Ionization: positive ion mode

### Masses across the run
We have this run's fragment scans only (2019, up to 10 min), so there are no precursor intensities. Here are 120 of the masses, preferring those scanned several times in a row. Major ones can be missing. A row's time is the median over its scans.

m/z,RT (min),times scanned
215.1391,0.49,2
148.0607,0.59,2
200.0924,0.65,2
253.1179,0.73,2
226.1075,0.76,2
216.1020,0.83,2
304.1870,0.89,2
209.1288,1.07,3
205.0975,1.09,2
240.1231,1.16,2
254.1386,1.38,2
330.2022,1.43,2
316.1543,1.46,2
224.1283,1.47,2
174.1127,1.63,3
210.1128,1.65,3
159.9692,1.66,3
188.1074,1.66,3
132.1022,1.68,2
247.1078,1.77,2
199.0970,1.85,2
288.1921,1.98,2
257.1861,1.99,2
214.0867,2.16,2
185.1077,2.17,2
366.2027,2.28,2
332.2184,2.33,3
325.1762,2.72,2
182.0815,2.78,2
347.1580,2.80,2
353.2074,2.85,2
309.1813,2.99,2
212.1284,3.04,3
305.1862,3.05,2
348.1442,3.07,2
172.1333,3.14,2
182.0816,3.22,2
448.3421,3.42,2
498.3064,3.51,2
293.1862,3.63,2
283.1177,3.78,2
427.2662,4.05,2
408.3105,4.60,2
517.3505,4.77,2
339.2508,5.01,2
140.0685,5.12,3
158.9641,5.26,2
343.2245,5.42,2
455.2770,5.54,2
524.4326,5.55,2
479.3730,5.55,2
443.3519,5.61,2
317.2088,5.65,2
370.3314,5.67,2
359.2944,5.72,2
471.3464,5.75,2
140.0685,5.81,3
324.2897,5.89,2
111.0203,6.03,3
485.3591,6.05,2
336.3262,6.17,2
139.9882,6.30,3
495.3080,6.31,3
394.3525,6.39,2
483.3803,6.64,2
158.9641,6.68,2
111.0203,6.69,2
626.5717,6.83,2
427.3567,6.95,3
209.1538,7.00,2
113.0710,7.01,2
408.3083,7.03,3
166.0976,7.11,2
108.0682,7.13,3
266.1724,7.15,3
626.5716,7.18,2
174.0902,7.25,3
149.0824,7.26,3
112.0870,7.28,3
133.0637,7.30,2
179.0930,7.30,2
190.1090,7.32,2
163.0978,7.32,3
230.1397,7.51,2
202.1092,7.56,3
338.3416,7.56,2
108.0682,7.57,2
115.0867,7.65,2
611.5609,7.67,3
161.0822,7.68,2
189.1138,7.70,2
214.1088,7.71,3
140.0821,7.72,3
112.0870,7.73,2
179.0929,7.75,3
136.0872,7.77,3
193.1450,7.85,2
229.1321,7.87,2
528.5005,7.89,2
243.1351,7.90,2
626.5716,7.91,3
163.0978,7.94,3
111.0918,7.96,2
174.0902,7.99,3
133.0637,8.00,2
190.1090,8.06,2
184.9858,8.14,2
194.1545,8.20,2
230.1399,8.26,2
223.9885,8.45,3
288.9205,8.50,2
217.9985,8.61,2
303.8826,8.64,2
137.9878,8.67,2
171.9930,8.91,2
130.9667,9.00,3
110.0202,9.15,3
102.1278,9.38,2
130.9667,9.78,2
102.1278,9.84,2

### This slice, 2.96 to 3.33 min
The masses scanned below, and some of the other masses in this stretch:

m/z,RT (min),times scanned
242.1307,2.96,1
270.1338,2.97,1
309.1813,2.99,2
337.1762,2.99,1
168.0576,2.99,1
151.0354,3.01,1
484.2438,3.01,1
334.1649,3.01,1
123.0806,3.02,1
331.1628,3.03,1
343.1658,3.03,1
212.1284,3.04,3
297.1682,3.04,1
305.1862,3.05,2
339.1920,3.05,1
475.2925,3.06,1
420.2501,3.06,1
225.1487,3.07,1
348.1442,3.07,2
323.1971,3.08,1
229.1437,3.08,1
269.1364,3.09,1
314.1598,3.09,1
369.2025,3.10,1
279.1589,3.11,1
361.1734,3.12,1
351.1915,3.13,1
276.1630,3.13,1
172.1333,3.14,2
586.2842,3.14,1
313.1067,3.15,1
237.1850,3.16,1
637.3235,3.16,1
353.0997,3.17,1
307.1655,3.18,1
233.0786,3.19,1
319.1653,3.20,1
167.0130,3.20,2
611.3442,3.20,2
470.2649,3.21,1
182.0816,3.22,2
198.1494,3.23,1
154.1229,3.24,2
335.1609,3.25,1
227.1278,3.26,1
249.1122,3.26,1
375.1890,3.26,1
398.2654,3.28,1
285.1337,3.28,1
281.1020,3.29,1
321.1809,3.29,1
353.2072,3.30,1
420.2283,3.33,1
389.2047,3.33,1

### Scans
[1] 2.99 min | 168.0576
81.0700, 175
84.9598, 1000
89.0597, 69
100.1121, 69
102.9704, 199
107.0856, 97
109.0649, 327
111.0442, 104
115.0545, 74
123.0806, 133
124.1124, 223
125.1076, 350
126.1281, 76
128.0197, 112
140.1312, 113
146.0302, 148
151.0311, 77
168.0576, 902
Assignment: Composition C9H11ClN+; not identified further. May be an in-source fragment. Some main peaks are unassigned, so the spectrum may be mixed.

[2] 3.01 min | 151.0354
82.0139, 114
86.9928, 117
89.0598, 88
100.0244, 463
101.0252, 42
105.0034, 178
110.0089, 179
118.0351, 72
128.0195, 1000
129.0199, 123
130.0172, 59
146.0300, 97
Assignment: Reads as magnesium adduct ion (MgC5H7N2O2+).

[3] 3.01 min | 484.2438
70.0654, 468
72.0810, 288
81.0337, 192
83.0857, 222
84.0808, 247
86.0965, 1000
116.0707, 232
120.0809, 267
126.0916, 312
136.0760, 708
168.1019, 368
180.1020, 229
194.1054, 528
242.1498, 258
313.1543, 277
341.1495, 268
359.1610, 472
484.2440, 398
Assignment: Assigned ions: 136.0760 C8H10NO+, 86.0965 C5H12N+. Ion formula probably C26H34N3O6+.

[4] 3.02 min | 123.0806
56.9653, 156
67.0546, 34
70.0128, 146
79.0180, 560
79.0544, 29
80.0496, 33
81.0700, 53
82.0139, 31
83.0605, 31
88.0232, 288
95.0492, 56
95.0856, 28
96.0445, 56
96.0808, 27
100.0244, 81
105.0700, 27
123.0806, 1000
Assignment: Assigned ions: 95.0492 C6H7O+, 81.0700 C6H9+, 79.0180 C5H3O+. Likely formula C8H10O ([M+H]+, ion C8H11O+).

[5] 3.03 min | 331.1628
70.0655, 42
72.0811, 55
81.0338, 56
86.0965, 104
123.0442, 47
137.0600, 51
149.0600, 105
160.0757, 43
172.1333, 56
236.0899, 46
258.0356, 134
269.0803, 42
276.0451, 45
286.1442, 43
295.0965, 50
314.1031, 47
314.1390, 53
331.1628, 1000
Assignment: Ion formula probably C16H24N2NaO4+. This scan alone may not settle the call.

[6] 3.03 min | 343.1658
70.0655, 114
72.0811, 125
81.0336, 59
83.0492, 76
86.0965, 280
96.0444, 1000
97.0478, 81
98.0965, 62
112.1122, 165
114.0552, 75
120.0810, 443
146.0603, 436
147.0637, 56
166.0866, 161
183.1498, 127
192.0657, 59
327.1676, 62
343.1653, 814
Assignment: Peaks explained: 120.0810 C8H10N+, 96.0444 C5H6NO+. Likely formula C19H22N2O4 ([M+H]+, ion C19H23N2O4+).

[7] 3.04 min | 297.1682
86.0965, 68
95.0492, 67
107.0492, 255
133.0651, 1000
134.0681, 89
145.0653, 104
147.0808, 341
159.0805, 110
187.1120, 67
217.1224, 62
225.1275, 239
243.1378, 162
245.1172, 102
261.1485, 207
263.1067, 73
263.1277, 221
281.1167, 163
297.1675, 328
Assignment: Losses from the precursor: 2 H2O to 261.1485, 3 H2O to 243.1378. Low-mass fragments fit 107.0492 C7H7O+, 95.0492 C6H7O+, 86.0965 C5H12N+.

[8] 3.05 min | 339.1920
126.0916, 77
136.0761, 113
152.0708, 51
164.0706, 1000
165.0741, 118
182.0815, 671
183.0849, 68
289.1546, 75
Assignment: Ion formula probably C17H27N2O5+. This ion alone may not settle the call.

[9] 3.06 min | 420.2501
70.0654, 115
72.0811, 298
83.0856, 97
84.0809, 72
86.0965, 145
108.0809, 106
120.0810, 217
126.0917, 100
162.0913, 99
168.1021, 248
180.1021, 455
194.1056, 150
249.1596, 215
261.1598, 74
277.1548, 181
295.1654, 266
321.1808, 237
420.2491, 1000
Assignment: Ion formula probably C22H34N3O5+. This scan alone may not settle the call.

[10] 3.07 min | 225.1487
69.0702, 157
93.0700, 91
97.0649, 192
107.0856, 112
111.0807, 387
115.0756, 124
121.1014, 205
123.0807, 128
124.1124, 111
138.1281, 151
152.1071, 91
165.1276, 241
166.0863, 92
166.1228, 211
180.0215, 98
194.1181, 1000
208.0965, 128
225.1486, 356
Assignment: Losses from the precursor: C2H4O2 to 165.1276. Fragment formulas: 165.1276 C11H17O+, 121.1014 C9H13+, 111.0807 C7H11O+, 97.0649 C6H9O+. Likely formula C13H20O3 ([M+H]+, ion C13H21O3+).

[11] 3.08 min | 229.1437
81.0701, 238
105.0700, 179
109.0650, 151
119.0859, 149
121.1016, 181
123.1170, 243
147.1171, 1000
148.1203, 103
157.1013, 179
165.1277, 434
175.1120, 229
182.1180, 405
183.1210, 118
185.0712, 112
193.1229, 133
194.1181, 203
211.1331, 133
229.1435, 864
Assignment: Losses from the precursor: H2O to 211.1331, 2 H2O to 193.1229, 3 H2O to 175.1120, CH2O2 + H2O to 165.1277. Assigned product ions: 165.1277 C11H17O+, 147.1171 C11H15+. Tentatively the lipid FA 12:2;O2 (C12H20O4, [M+H]+).

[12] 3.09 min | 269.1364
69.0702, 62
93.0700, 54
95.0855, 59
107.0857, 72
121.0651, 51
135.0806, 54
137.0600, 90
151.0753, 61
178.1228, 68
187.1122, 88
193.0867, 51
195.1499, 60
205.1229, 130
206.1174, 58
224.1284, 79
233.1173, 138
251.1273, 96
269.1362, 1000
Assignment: Losses from the precursor: H2O to 251.1273. Low-mass fragments fit 107.0857 C8H11+, 95.0855 C7H11+, 93.0700 C7H9+, 69.0702 C5H9+.

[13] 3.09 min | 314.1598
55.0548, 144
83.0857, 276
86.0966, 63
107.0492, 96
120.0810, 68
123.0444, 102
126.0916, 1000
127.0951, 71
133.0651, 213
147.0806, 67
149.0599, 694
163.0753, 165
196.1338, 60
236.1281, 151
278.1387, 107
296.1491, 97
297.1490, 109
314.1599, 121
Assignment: Losses from the precursor: 2 H2O to 278.1387. Ion formula probably C15H24NO6+. This scan alone may not settle the call.

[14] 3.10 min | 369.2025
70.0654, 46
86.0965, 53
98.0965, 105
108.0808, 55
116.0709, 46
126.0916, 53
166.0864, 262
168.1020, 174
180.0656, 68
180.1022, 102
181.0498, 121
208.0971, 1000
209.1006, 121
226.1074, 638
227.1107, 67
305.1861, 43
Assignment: Low-mass fragments fit 126.0916 C7H12NO+, 108.0808 C7H10N+, 98.0965 C6H12N+, 86.0965 C5H12N+. Ranked ion formulas (unconfirmed): C18H29N2O6+ 0.28.

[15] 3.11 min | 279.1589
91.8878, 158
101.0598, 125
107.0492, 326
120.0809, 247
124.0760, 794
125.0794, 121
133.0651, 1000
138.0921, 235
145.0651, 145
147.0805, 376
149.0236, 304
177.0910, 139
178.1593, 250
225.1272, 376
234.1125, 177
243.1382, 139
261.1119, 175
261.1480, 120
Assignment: Losses from the precursor: H2O to 261.1480, 2 H2O to 243.1382, 3 H2O to 225.1272. Low-mass fragments fit 120.0809 C8H10N+, 107.0492 C7H7O+, 101.0598 C5H9O2+. Commonly read as 120.0809 (phenylalanine immonium), though other structures fit. Ranked ion formulas (unconfirmed): C10H24N4O3P+ 0.19.

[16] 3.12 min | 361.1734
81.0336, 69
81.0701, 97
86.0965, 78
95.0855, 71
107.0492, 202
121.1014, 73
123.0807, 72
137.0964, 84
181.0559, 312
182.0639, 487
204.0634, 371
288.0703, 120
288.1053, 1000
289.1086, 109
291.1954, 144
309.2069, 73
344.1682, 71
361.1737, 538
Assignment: Low-mass fragments fit 137.0964 C9H13O+, 121.1014 C9H13+, 107.0492 C7H7O+, 86.0965 C5H12N+, 81.0701 C6H9+.

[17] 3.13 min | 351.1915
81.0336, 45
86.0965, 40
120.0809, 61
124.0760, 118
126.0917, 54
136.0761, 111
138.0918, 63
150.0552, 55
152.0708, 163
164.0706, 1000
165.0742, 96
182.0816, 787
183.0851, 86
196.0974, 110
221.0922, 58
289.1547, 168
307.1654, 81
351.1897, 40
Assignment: Ranked ion formulas (unconfirmed): C18H27N2O5+ 0.58. Top candidate: [M+H]+ of C18H26N2O5. If C18H27N2O5+: peaks explained: 289.1547 C16H21N2O3+, 182.0816 C9H12NO3+, 164.0706 C9H10NO2+, 152.0708 C8H10NO2+.

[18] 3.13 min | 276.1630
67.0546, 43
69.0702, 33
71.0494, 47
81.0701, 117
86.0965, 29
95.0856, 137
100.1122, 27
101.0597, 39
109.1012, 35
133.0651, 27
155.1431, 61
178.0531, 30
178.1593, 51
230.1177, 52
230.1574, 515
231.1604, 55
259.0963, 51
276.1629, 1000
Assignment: Fragments: 230.1574 C12H24NOS+, 178.1593 C12H20N+, 155.1431 C10H19O+, 95.0856 C7H11+, 81.0701 C6H9+, 71.0494 C4H7O+. Likely formula C13H25NO3S ([M+H]+, ion C13H26NO3S+).

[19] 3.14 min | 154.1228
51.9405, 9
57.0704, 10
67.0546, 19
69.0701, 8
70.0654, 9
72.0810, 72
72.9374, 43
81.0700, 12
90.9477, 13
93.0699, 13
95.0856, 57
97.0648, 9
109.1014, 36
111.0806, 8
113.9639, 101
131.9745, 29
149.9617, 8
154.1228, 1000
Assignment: Losses from the precursor: CH3NO to 109.1014. Assigned product ions: 109.1014 C8H13+, 95.0856 C7H11+, 93.0699 C7H9+, 81.0700 C6H9+, 72.0810 C4H10N+, 67.0546 C5H7+. Likely formula C9H15NO ([M+H]+, ion C9H16NO+).

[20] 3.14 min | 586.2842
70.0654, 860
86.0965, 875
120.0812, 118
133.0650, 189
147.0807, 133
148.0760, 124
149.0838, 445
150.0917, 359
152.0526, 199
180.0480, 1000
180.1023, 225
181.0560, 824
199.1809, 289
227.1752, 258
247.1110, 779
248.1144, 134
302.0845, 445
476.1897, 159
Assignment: Low-mass fragments fit 150.0917 C9H12NO+, 120.0812 C8H10N+, 86.0965 C5H12N+, 70.0654 C4H8N+. Commonly read as 86.0965 (leucine or isoleucine immonium), 70.0654 (proline immonium), though other structures fit.

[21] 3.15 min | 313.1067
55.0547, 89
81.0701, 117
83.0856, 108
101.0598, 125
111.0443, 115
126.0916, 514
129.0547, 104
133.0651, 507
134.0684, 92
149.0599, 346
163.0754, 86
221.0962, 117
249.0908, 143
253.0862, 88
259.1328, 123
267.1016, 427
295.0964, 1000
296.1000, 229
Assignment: Losses from the precursor: H2O to 295.0964, CH2O2 to 267.1016, CH2O2 + H2O to 249.0908. Likely formula C18H16O5 ([M+H]+, ion C18H17O5+).

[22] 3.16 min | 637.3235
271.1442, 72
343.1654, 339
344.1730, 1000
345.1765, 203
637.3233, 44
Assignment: Likely formula C17H22N2O4 ([2M+H]+, ion C34H45N4O8+). This ion alone may not settle the call.

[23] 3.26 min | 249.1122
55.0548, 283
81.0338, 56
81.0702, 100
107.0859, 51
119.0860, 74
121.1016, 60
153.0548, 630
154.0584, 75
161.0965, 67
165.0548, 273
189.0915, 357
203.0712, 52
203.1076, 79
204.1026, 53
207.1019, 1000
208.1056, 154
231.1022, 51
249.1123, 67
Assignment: Peaks explained: 207.1019 C12H15O3+, 189.0915 C12H13O2+, 153.0548 C8H9O3+. Composition C14H17O4+; not identified further.

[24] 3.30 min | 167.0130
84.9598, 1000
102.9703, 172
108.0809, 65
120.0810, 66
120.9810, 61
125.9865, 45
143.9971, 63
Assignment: Reads as inorganic or metal-containing ion.

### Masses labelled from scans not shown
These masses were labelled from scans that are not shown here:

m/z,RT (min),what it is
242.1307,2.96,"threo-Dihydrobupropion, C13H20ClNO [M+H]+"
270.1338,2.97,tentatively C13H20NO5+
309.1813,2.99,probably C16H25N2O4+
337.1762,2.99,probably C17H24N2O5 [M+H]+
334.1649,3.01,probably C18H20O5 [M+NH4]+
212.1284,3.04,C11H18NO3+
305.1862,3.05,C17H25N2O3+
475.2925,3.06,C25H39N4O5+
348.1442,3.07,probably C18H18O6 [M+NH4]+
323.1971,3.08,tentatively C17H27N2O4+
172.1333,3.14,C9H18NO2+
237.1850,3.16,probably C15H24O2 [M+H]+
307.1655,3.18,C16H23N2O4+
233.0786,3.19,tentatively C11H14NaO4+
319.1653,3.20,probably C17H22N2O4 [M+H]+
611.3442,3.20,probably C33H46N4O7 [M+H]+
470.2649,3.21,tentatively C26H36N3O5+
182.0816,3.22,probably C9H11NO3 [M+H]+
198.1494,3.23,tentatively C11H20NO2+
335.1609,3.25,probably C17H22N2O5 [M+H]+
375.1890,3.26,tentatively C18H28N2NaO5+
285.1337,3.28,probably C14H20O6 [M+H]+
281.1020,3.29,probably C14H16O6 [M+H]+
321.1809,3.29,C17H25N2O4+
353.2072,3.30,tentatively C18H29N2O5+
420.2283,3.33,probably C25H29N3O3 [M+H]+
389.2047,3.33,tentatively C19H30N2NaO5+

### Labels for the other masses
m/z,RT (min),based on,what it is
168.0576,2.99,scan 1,probably C9H11ClN+ (the spectrum may be mixed)
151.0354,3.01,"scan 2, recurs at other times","probably a magnesium adduct ion (perhaps background, or a peak's tail)"
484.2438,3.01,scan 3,tentatively C26H34N3O6+
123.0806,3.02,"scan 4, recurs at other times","probably C8H10O [M+H]+ (perhaps background, or a peak's tail)"
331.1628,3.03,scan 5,tentatively C16H24N2NaO4+
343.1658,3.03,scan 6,probably C19H22N2O4 [M+H]+
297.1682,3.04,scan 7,no label
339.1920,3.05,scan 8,tentatively C17H27N2O5+
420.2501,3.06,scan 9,tentatively C22H34N3O5+
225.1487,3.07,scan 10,probably C13H20O3 [M+H]+
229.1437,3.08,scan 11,"tentatively FA 12:2;O2, C12H20O4 [M+H]+"
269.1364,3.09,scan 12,no label
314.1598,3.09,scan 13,tentatively C15H24NO6+
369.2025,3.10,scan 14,no label
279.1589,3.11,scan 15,no label
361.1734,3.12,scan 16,no label
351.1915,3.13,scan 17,no label
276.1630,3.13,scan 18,probably C13H25NO3S [M+H]+
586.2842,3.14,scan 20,no label
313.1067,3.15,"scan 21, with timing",probably [M+H-H2O]+ of the molecule that gives 348.1442 (C18H18O6)
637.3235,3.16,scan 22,probably C17H22N2O4 [2M+H]+
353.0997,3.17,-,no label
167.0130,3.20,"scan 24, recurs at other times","probably an inorganic or metal-containing ion (perhaps background, or a peak's tail)"
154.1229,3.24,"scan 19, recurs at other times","probably C9H15NO [M+H]+ (perhaps background, or a peak's tail)"
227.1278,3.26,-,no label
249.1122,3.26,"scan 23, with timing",probably [M+H-2H2O]+ of the molecule that gives 285.1337 (C14H20O6)
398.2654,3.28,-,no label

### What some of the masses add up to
- At 3.07 min, 2 masses probably come from one molecule, C18H18O6: 348.1442 [M+NH4]+ and 313.1067 [M+H-H2O]+.
- At 3.28 min, 2 masses probably come from one molecule, C14H20O6: 285.1337 [M+H]+ and 249.1122 [M+H-2H2O]+.